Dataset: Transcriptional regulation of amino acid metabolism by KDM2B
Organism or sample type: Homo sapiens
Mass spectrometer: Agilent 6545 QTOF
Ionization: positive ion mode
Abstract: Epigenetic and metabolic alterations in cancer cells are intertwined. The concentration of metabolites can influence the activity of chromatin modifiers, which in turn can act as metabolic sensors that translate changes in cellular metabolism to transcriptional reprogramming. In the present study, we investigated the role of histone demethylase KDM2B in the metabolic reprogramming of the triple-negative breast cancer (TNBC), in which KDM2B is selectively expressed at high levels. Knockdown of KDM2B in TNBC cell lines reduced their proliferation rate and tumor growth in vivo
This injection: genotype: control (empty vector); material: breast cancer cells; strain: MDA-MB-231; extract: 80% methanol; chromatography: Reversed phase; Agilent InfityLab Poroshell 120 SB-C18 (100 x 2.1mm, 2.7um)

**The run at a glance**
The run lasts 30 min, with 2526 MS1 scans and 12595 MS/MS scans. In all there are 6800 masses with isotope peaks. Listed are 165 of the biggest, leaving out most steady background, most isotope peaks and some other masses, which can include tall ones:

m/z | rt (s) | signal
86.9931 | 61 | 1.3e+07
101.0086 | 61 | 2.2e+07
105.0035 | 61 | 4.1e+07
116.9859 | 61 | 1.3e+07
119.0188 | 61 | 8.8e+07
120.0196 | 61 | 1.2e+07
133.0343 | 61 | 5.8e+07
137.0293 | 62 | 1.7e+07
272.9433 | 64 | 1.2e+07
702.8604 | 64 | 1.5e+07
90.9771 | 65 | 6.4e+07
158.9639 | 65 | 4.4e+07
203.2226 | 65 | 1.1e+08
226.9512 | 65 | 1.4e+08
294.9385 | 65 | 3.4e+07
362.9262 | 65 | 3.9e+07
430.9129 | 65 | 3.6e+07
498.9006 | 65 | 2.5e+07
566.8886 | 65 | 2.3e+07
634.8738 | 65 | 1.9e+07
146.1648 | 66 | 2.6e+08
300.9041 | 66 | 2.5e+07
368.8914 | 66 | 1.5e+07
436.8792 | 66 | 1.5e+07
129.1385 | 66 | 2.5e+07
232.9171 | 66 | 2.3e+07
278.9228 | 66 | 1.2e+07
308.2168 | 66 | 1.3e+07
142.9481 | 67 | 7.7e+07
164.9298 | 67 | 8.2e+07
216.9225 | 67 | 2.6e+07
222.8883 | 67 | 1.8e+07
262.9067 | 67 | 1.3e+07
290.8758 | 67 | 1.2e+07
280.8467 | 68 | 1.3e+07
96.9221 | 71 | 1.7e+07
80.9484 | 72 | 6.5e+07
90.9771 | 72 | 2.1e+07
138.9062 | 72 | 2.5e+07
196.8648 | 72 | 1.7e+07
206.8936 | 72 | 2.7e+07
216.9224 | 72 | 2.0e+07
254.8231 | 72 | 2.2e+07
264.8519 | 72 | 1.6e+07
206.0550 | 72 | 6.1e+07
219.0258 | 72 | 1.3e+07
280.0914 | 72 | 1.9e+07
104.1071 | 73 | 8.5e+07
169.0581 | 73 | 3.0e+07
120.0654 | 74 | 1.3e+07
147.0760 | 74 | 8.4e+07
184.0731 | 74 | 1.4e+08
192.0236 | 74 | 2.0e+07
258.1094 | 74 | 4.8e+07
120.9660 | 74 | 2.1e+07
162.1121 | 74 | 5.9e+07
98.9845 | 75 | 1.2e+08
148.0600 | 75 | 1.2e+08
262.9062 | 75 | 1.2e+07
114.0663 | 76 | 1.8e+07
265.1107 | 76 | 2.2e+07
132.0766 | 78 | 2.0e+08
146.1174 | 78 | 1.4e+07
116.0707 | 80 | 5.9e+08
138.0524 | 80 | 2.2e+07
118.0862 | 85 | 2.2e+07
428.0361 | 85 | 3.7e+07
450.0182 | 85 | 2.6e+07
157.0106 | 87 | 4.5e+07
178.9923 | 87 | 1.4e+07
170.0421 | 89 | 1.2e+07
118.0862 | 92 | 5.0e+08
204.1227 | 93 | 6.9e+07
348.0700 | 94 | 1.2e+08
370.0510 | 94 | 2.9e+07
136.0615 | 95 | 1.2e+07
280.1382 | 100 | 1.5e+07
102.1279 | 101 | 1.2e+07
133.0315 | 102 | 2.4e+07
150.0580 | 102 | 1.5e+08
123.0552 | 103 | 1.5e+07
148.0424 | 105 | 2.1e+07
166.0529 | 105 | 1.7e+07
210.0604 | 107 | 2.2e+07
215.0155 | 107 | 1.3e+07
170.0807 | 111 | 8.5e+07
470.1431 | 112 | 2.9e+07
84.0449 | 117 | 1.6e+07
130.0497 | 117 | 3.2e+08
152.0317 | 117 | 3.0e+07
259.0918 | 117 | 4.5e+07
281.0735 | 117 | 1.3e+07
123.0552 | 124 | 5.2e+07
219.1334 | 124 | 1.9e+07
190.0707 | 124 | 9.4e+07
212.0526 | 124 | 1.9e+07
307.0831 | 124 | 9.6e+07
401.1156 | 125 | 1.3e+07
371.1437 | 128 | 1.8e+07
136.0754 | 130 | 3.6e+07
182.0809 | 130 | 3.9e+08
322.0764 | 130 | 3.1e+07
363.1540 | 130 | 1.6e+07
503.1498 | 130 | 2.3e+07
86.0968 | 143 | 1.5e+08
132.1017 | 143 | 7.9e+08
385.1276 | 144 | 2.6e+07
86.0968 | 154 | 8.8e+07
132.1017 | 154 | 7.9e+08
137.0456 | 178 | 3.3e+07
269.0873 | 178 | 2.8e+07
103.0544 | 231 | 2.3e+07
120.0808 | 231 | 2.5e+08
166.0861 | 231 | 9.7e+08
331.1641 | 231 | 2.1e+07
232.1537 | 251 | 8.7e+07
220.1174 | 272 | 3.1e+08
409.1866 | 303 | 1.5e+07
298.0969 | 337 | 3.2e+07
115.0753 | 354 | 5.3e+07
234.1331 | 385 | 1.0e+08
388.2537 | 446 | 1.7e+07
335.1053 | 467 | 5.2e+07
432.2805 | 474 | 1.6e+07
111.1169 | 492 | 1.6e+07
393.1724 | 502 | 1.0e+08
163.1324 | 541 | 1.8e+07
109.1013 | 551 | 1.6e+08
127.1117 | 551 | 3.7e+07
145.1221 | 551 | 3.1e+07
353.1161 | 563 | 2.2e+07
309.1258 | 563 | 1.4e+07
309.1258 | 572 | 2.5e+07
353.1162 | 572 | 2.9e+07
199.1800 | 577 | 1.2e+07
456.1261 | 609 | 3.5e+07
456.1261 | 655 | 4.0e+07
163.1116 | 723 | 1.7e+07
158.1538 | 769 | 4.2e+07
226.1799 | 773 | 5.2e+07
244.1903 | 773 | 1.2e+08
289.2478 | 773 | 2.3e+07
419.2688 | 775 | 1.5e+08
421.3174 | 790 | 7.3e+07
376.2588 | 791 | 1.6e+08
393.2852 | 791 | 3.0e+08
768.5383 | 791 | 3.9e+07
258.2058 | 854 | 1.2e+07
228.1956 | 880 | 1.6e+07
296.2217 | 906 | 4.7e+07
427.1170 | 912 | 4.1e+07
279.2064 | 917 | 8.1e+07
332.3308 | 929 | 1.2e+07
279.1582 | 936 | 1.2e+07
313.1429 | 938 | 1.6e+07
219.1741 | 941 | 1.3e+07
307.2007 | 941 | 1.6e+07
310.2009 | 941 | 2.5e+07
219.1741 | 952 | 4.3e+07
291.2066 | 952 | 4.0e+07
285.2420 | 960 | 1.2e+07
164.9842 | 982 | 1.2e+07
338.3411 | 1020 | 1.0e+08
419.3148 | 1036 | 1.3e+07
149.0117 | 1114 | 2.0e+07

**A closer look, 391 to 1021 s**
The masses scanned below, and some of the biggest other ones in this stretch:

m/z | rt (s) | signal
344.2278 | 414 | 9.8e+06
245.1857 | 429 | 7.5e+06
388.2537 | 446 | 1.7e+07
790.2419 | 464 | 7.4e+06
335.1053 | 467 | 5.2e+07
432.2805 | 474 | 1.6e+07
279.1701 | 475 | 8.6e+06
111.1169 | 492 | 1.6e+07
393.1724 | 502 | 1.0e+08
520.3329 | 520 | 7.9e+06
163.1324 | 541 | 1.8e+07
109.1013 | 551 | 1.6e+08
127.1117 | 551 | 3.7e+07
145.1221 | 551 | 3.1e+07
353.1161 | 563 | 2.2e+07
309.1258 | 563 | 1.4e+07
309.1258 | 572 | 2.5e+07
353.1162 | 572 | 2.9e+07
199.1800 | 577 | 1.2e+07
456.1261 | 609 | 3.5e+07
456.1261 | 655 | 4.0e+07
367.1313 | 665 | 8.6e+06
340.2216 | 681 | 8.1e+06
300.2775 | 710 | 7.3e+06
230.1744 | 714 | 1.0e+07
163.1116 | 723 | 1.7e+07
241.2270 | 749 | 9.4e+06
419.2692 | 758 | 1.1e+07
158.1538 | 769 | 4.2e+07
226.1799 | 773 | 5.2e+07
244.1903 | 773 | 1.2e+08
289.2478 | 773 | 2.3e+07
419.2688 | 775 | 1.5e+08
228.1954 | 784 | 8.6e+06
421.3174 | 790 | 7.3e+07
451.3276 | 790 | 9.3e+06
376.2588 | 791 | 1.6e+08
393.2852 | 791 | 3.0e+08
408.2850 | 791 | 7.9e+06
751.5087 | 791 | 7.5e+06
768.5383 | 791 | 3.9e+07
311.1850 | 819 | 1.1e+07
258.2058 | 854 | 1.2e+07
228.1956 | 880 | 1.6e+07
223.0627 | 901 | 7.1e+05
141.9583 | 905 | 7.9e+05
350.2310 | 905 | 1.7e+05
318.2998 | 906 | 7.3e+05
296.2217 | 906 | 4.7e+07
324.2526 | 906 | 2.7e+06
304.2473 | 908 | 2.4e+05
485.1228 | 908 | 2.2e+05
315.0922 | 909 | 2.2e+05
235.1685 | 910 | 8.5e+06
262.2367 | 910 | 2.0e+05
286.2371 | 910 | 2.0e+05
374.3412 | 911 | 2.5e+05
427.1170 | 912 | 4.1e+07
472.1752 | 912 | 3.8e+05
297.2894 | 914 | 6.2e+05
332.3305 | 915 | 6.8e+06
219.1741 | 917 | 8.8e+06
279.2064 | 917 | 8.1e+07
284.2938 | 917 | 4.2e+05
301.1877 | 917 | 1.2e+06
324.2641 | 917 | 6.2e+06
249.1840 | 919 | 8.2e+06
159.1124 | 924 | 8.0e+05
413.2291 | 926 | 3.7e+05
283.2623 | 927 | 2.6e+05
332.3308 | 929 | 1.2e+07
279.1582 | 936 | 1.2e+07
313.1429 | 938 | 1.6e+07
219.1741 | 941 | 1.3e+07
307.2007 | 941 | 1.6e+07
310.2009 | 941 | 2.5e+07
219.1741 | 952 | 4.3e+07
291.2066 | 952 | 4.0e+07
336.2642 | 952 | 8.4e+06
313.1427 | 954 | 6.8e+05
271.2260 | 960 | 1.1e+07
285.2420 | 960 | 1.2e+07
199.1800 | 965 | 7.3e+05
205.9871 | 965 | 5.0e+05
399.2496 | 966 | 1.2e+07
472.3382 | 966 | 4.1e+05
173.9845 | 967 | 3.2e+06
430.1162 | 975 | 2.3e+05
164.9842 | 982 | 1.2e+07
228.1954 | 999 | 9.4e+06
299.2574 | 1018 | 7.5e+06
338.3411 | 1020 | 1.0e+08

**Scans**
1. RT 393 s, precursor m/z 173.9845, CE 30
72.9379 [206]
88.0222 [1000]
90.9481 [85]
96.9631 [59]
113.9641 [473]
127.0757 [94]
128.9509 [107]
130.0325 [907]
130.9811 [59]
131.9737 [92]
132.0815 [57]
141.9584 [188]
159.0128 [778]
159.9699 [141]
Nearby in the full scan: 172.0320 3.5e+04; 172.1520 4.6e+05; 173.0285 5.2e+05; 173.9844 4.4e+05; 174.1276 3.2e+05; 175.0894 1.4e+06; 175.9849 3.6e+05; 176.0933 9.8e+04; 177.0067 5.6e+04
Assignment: Likely inorganic or metal-containing ion. Estimated probability 0.80.

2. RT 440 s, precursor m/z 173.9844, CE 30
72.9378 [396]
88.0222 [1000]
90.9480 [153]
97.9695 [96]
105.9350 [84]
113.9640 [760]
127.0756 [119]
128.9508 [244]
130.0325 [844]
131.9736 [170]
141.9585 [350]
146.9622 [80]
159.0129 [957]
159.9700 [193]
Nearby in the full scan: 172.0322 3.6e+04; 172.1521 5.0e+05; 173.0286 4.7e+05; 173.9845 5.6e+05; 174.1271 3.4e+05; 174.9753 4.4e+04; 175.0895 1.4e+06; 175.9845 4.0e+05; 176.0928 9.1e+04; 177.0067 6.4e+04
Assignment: Likely inorganic or metal-containing ion. Estimated probability 0.80.

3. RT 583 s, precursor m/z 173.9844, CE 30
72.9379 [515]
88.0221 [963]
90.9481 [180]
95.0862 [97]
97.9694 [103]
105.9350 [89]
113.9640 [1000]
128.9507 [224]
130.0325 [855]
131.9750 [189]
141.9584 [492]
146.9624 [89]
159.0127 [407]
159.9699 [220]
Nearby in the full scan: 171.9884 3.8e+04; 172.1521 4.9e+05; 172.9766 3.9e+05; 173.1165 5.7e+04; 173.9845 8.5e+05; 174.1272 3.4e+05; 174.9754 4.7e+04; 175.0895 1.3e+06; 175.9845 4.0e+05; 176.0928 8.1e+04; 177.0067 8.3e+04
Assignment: Likely inorganic or metal-containing ion. Estimated probability 0.80.

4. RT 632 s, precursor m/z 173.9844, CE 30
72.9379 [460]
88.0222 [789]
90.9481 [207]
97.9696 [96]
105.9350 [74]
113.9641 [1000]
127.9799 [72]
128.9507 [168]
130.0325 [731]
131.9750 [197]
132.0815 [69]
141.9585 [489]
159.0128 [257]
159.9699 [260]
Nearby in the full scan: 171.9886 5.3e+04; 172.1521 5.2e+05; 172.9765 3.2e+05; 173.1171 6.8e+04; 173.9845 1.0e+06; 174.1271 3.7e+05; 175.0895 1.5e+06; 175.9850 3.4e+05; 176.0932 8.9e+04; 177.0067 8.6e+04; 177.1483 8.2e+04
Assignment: Likely inorganic or metal-containing ion. Estimated probability 0.80.

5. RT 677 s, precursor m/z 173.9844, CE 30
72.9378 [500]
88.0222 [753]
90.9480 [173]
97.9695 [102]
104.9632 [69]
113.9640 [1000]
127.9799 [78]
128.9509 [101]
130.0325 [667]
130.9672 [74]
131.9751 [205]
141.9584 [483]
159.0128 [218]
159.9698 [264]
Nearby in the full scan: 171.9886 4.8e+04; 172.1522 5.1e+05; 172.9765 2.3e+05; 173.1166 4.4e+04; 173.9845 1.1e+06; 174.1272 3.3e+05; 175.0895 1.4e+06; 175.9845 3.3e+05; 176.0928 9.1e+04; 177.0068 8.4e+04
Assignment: Likely inorganic or metal-containing ion. Estimated probability 0.80.

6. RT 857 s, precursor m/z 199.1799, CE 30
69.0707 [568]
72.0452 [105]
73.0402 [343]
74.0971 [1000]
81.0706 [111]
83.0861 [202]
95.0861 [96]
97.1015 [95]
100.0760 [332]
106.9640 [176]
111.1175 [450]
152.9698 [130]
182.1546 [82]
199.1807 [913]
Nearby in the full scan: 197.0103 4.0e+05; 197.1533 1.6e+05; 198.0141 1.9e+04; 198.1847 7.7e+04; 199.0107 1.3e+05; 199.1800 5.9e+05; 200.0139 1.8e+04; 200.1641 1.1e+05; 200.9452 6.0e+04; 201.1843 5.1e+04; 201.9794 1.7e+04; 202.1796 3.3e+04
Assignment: Likely formula C11H22N2O ([M+H]+, ion C11H23N2O+). Estimated probability 0.93. Likely class: Organic carbonic acids and derivatives.
Candidates for C11H22N2O [M+H]+, with the chance of each: 16% 3-cyclohexyl-1,1-diethylurea, CCN(CC)C(=O)NC1CCCCC1; 84% other

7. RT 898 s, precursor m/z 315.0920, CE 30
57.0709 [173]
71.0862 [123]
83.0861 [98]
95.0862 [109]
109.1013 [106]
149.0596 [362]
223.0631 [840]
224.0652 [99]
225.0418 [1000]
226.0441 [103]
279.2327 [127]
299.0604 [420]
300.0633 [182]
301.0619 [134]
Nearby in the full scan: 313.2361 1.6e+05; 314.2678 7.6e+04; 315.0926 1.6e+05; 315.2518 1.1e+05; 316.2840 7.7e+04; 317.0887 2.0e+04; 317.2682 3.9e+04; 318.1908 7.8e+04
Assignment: Likely siloxane background ion. A better scan would help confirm this. Estimated probability 0.93.

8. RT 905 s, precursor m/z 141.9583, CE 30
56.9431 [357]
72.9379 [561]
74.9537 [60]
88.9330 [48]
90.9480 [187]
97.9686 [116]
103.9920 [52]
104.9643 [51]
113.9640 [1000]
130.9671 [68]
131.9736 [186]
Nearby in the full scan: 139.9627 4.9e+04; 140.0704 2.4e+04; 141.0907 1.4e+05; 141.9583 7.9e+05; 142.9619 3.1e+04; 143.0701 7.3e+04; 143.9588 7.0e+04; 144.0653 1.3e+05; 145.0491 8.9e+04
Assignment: Likely inorganic or metal-containing ion. Estimated probability 0.80.

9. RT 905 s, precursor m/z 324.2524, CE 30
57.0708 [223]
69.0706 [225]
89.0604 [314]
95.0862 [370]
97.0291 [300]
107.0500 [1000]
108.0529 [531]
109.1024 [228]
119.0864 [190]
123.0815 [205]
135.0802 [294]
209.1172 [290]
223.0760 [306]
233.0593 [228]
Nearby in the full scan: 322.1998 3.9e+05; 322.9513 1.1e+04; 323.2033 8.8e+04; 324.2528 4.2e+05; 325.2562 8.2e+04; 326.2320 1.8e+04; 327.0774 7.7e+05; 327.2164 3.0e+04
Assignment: Assigned ions: 135.0802 C9H11O+, 107.0500 C7H7O+, 97.0291 C5H5O2+, 95.0862 C7H11+. Likely formula C19H30O3 ([M+NH4]+, ion C19H34NO3+). Estimated probability 0.84.

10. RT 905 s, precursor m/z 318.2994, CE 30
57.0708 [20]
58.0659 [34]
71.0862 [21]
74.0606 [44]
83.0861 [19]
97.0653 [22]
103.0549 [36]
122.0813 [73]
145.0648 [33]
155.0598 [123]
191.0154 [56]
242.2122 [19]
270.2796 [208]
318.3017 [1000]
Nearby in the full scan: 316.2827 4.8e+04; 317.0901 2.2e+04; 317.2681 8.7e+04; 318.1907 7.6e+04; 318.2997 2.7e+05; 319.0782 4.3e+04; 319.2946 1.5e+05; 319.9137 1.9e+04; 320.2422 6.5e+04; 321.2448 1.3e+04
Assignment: Best ion formula, uncertain: C18H40NO3+. Estimated probability 0.77.
Candidates for C18H40NO3 [M]+, with the chance of each: 9% CCCCCCCCCCCCCC[N+](O)(CCO)CCO (in silico); 3% CCCCCCCCCCCCCC[N+](CO)(CO)CCO (in silico); 88% other

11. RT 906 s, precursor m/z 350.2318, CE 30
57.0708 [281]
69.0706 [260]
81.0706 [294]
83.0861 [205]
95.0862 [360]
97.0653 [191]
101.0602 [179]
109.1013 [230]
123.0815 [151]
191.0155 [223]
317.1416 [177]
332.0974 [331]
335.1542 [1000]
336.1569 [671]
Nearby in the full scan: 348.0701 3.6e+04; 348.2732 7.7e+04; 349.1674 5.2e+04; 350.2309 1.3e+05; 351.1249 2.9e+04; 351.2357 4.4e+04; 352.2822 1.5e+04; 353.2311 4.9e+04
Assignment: Best ion formula, uncertain: C20H32NO4+. Estimated probability 0.86.
Candidates for C20H28O4 [M+NH4]+, with the chance of each: 11% Ebracteolatanolide A, CC1=C2C(OC1=O)C(O)C1C3(C)CCCC(C)(C)C3CCC13OC23; 9% CC1=C(CCC2=CC(=O)OC2O)C2(C)CCCC(C)(C)C2CC1=O; 80% other

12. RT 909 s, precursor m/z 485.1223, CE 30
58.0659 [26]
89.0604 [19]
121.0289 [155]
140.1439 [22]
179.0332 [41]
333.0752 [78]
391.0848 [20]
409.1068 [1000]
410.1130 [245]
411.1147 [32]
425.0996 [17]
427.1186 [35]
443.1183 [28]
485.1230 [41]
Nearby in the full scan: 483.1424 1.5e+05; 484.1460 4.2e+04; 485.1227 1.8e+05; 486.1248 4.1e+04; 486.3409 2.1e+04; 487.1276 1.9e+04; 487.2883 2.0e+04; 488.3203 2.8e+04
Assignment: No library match. No confident formula.

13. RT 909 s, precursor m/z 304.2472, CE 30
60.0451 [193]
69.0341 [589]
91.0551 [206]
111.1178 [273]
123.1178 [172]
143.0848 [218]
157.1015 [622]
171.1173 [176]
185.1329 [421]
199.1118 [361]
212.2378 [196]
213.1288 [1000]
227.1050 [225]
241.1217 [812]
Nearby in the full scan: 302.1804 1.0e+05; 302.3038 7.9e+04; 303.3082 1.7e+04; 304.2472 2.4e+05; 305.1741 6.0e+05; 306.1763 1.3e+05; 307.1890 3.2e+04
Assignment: Best ion formula, uncertain: C16H34NO4+. A better scan would help confirm this.

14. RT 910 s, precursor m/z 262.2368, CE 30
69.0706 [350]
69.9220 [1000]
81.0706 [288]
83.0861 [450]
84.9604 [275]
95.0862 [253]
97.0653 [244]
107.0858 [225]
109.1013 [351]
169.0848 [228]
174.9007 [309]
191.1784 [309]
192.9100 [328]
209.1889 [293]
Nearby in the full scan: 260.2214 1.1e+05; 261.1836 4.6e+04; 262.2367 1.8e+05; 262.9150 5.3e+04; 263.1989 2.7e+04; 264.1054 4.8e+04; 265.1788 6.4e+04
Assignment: Ion formula C14H32NO3+; adduct and structure open. A better scan would help confirm this.

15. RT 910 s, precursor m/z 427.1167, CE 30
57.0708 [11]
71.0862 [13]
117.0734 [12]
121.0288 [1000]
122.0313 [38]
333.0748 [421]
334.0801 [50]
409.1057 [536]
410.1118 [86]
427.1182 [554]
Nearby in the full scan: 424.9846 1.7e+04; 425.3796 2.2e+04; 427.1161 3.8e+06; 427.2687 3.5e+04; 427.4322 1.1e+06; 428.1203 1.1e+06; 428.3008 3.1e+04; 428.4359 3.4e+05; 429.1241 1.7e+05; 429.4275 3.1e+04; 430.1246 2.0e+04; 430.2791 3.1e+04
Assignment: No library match. Formula candidates: C27H20FO2S+ 0.25.

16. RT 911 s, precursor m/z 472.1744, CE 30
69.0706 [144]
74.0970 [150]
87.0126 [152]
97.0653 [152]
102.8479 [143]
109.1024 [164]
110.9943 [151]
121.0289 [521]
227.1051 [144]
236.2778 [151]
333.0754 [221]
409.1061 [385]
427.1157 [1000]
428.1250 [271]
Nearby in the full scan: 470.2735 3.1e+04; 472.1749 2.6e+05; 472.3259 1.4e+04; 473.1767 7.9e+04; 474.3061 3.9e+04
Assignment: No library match. No confident formula. Small ions: 97.0653 C6H9O+, 74.0970 C4H12N+, 69.0706 C5H9+.

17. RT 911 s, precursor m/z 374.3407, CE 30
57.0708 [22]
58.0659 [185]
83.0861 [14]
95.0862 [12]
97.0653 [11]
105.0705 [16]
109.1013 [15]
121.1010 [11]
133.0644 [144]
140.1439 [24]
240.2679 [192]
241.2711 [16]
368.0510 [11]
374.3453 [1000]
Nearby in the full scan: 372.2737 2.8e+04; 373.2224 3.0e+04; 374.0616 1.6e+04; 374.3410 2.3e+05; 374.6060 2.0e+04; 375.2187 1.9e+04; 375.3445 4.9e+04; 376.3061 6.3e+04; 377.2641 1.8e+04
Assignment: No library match. No confident formula. Small ions: 140.1439 C9H18N+, 109.1013 C8H13+, 105.0705 C8H9+, 95.0862 C7H11+, 83.0861 C6H11+.

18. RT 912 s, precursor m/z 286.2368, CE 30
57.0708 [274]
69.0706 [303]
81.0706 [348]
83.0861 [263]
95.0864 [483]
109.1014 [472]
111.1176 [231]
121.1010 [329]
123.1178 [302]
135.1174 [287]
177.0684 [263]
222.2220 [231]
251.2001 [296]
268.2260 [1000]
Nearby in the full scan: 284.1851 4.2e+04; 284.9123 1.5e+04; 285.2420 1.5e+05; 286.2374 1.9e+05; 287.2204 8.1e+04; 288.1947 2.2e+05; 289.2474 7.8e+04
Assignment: Ion formula C16H32NO3+; adduct and structure open. Estimated probability 1.00.

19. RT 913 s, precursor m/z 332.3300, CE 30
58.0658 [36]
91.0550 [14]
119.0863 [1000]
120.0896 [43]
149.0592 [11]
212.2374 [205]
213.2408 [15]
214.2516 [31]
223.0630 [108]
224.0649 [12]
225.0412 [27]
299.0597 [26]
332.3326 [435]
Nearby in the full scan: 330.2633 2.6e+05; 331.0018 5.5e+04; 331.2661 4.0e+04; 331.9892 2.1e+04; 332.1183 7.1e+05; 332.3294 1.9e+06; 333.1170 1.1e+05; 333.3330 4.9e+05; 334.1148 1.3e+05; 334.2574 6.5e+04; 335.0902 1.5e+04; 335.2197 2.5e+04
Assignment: [M]+ of C23H42N; probably dodecyl-[(4-ethylphenyl)methyl]-dimethylazanium, CCCCCCCCCCCC[N+](C)(C)Cc1ccc(CC)cc1 or a near isomer. Estimated probability 0.72. Likely class: Benzene and substituted derivatives.

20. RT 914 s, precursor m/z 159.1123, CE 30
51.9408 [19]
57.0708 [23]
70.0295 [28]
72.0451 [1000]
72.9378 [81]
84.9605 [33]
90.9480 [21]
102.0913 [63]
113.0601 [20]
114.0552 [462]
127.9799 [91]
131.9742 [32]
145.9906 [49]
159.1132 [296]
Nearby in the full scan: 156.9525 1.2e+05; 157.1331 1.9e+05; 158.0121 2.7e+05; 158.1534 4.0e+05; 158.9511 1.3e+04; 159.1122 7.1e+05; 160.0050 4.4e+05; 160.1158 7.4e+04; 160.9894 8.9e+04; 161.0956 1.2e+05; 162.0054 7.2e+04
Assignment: Peaks explained: 114.0552 C5H8NO2+, 102.0913 C5H12NO+, 72.0451 C3H6NO+. Tentatively N,N-dimethylmorpholine-4-carboxamide, CN(C)C(=O)N1CCOCC1 (C7H14N2O2, [M+H]+). Estimated probability 0.55.
Candidates for C7H14N2O2 [M+H]+, with the chance of each: 55% N,N-dimethylmorpholine-4-carboxamide, CN(C)C(=O)N1CCOCC1; 45% other

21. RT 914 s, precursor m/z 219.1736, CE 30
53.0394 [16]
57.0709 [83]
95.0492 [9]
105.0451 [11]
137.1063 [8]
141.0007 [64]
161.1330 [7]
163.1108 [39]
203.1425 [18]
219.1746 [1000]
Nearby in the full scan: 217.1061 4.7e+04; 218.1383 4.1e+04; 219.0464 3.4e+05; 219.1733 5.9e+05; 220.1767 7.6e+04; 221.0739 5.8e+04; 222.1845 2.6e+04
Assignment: Ion formula C15H23O+; adduct and structure open. A better scan would help confirm this.

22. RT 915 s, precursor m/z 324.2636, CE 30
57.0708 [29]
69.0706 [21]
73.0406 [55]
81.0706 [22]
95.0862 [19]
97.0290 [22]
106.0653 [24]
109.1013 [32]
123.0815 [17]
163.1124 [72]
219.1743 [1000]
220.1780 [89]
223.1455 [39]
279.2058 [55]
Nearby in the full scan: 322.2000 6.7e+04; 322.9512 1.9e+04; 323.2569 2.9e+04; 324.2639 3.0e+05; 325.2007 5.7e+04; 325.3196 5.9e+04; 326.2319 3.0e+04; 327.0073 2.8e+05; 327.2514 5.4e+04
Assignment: Fragment formulas: 219.1743 C15H23O+, 163.1124 C11H15O+, 73.0406 C2H5N2O+. Best ion formula, uncertain: C18H34N3O2+. Estimated probability 0.69.

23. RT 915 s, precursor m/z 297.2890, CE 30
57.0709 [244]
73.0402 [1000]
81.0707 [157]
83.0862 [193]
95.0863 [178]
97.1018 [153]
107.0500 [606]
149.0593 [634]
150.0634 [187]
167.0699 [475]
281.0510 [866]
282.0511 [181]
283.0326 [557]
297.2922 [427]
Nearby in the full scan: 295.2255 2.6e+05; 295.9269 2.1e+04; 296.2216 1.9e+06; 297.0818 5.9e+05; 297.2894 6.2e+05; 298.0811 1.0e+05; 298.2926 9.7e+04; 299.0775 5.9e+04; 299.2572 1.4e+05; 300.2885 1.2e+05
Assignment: Fragment formulas: 107.0500 C7H7O+, 83.0862 C6H11+, 73.0402 C2H5N2O+, 57.0709 C4H9+. Best ion formula, uncertain: C18H37N2O+. The spectrum may be mixed.

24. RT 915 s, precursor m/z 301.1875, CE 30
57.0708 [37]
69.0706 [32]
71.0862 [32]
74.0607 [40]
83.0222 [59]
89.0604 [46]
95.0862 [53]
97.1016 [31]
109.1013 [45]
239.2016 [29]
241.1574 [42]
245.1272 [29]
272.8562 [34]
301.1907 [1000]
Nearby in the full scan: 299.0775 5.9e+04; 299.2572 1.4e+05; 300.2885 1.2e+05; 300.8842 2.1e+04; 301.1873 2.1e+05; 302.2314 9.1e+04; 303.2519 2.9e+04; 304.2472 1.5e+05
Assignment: Likely formula C16H26N2O2 ([M+Na]+, ion C16H26N2NaO2+). Estimated probability 0.73.
Candidates for C16H26N2O2 [M+Na]+, with the chance of each: 13% (3,5-ditert-butyl-4-hydroxyphenyl)methylurea, CC(C)(C)c1cc(CNC(N)=O)cc(C(C)(C)C)c1O; 7% CN(Cc1cc(C(C)(C)C)c(O)c(C(C)(C)C)c1)N=O (in silico); 80% other

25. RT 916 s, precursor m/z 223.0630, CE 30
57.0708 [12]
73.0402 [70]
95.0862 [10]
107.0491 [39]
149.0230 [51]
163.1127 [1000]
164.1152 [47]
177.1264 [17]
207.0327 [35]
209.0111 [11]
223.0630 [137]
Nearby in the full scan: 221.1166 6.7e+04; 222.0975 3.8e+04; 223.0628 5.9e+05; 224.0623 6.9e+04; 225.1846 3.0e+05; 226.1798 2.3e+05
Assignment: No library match. No confident formula.

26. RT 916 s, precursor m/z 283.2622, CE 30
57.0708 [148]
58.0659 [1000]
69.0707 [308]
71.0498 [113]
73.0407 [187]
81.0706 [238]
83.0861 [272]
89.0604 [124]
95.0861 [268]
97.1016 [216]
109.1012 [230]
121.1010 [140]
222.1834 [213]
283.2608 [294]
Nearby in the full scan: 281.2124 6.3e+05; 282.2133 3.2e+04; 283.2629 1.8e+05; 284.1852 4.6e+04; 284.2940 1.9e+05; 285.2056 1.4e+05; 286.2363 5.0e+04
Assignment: Likely formula C18H34O2 ([M+H]+, ion C18H35O2+). Estimated probability 1.00.

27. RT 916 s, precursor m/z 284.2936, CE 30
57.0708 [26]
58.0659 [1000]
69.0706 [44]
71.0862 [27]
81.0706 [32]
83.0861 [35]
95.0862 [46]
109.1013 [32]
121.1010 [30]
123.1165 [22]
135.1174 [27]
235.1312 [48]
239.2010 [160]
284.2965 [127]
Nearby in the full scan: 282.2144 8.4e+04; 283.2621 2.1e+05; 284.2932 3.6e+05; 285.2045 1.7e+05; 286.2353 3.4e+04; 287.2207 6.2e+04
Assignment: Best ion formula, uncertain: C18H38NO+. Another ion of the same compound would help confirm this. Estimated probability 0.86.

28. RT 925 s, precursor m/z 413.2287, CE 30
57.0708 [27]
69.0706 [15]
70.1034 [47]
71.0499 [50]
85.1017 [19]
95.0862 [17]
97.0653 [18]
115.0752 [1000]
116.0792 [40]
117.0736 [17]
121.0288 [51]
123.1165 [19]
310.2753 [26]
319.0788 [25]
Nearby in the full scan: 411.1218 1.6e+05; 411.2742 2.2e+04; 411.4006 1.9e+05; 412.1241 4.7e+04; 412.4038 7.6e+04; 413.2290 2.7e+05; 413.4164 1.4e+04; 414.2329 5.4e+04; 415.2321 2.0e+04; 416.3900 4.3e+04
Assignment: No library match. Formula candidates: C21H37N2O2S2+ 0.19; C23H34NaO5+ 0.09. Small ions: 71.0499 C4H7O+.

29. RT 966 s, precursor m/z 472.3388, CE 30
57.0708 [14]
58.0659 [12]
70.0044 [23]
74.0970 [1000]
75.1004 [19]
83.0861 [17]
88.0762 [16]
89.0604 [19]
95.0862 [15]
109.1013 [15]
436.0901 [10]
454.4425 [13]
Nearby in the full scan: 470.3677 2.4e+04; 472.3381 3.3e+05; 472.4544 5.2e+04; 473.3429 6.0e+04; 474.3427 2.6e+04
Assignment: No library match. Formula candidates: C22H51NO7P+ 0.19; C27H47NNaO4+ 0.10. Small ions: 74.0970 C4H12N+.

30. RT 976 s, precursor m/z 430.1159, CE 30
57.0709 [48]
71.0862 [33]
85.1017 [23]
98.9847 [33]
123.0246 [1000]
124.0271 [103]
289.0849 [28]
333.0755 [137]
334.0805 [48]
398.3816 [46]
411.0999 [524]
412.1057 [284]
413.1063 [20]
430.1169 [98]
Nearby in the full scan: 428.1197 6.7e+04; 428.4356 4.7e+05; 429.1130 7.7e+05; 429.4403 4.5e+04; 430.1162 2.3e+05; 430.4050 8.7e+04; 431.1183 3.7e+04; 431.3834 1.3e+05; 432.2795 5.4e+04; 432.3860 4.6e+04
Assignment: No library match. Formula candidates: C20H23F2KN3OS+ 0.44.

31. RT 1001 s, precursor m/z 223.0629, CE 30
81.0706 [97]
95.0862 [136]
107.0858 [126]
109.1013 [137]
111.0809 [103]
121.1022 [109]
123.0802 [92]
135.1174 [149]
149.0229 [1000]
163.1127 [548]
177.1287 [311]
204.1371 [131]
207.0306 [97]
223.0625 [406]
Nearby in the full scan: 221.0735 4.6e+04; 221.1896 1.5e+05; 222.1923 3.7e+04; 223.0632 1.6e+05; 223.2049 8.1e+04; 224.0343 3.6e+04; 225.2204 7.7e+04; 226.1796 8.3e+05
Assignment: Likely calcium adduct ion: CaC5H16N4OCl+. Estimated probability 0.59.

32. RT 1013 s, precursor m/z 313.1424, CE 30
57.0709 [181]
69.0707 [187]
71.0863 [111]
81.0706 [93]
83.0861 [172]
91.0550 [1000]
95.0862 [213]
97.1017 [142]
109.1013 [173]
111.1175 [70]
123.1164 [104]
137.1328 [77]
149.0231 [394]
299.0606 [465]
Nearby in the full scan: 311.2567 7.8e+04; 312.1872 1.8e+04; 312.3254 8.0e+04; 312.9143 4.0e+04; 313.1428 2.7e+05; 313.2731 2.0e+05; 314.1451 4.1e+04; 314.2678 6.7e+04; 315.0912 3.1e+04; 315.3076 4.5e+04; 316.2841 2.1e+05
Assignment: Likely formula C19H20O4 ([M+H]+, ion C19H21O4+). Estimated probability 0.92.

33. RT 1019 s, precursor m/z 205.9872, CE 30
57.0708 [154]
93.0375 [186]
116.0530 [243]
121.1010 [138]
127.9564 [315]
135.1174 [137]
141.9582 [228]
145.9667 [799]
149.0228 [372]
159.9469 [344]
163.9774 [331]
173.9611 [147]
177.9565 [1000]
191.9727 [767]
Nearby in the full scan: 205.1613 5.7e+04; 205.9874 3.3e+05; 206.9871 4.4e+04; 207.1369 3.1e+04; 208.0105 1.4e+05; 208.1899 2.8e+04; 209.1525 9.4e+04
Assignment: Likely inorganic or metal-containing ion. Estimated probability 0.80.

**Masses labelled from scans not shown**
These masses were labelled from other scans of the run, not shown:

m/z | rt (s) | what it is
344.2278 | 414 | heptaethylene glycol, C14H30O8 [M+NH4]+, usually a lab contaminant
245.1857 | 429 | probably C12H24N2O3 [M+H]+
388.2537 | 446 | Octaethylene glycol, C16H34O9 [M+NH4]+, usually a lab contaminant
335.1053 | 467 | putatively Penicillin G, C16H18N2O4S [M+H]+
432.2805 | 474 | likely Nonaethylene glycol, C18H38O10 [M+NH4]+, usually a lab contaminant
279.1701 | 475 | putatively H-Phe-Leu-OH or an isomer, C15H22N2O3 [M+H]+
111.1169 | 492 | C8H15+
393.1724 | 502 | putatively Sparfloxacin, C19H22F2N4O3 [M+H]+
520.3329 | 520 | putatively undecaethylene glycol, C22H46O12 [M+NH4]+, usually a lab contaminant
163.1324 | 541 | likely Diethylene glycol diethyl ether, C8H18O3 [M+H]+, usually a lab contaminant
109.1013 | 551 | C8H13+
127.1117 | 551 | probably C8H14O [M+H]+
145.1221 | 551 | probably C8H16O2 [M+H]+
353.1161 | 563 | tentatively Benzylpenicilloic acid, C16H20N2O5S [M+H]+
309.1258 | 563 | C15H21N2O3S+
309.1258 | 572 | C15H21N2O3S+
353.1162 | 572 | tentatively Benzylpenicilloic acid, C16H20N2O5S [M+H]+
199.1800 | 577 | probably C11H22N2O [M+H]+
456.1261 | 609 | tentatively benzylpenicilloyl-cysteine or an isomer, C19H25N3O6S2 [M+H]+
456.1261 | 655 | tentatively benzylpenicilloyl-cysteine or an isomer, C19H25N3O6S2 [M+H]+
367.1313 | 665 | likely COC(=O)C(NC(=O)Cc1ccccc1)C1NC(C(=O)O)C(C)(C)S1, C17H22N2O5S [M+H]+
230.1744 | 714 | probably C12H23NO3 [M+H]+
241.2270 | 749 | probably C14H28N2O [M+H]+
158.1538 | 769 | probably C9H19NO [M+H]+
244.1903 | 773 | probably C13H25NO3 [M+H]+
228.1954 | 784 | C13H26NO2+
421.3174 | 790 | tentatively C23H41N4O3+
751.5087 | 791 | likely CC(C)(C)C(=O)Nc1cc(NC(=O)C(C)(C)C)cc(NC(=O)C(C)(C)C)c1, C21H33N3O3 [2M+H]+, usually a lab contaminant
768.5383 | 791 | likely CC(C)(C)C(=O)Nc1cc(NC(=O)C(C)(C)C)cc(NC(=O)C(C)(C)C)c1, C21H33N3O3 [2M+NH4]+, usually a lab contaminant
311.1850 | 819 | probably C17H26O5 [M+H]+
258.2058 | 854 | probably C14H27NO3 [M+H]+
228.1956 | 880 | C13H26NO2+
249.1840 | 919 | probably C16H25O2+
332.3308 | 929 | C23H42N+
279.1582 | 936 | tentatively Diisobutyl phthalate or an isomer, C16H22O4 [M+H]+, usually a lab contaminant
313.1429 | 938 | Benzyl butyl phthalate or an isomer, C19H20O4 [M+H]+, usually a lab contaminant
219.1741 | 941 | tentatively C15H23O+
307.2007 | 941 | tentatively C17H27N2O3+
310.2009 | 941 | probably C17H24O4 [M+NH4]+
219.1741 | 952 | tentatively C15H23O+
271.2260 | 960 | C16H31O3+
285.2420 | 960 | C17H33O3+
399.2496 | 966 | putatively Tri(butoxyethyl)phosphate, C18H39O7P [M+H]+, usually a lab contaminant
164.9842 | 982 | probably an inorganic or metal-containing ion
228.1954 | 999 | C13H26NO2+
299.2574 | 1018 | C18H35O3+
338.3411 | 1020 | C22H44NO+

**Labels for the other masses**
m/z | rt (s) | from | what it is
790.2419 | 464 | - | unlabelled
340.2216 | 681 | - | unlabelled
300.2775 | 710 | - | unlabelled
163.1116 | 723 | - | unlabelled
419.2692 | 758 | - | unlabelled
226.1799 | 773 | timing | probably [M+H-H2O]+ of the molecule that gives 244.1903 (C13H25NO3)
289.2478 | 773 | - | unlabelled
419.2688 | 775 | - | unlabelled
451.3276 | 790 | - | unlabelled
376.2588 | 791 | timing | probably [M+H]+ of the molecule that gives 768.5383 (C21H33N3O3), usually a lab contaminant
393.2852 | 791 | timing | probably [M+NH4]+ of the molecule that gives 768.5383 (C21H33N3O3), usually a lab contaminant
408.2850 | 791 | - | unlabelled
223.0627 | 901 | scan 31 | probably a calcium adduct ion
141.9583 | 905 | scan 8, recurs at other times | probably an inorganic or metal-containing ion (perhaps background, or a peak's tail)
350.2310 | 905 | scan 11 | tentatively C20H32NO4+
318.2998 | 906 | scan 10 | tentatively C18H40NO3+
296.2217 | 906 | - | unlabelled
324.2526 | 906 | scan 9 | probably C19H30O3 [M+NH4]+
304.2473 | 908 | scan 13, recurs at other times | tentatively C16H34NO4+ (perhaps background, or a peak's tail)
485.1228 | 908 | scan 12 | unlabelled
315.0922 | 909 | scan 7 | probably a siloxane background ion
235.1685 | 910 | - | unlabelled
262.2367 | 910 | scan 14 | probably C14H32NO3+
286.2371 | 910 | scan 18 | C16H32NO3+
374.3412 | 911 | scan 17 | unlabelled
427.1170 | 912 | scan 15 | unlabelled
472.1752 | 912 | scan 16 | unlabelled
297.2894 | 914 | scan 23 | tentatively C18H37N2O+ (the spectrum may be mixed)
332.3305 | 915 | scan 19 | likely dodecyl-[(4-ethylphenyl)methyl]-dimethylazanium or an isomer, C23H42N [M]+, usually a lab contaminant
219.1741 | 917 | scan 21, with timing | C15H23O+, probably an in-source fragment of the molecule that gives 324.2641 (tentatively C18H34N3O2+)
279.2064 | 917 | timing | probably [M+H]+ of the molecule that gives 301.1877 (C16H26N2O2)
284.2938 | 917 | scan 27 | tentatively C18H38NO+
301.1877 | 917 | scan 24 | probably C16H26N2O2 [M+Na]+
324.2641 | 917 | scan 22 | tentatively C18H34N3O2+
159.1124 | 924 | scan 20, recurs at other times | tentatively N,N-dimethylmorpholine-4-carboxamide, C7H14N2O2 [M+H]+ (perhaps background, or a peak's tail)
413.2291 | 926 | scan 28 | unlabelled
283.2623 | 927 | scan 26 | probably C18H34O2 [M+H]+
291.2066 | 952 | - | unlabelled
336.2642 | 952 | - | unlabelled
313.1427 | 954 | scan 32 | probably C19H20O4 [M+H]+
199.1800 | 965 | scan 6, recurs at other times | probably C11H22N2O [M+H]+ (perhaps background, or a peak's tail)
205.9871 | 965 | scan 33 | probably an inorganic or metal-containing ion
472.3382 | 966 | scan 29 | unlabelled
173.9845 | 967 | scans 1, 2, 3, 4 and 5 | probably an inorganic or metal-containing ion
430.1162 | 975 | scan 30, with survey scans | probably an isotope peak of 429.1125

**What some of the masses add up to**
- At 773 s, 2 masses probably come from one molecule, C13H25NO3: 244.1903 [M+H]+ and 226.1799 [M+H-H2O]+.
- At 791 s, 3 masses probably come from one molecule, likely CC(C)(C)C(=O)Nc1cc(NC(=O)C(C)(C)C)cc(NC(=O)C(C)(C)C)c1 (C21H33N3O3), usually a lab contaminant: 768.5383 [2M+NH4]+, 376.2588 [M+H]+ and 393.2852 [M+NH4]+.
- At 917 s, 2 masses probably come from one molecule, C16H26N2O2: 301.1877 [M+Na]+ and 279.2064 [M+H]+.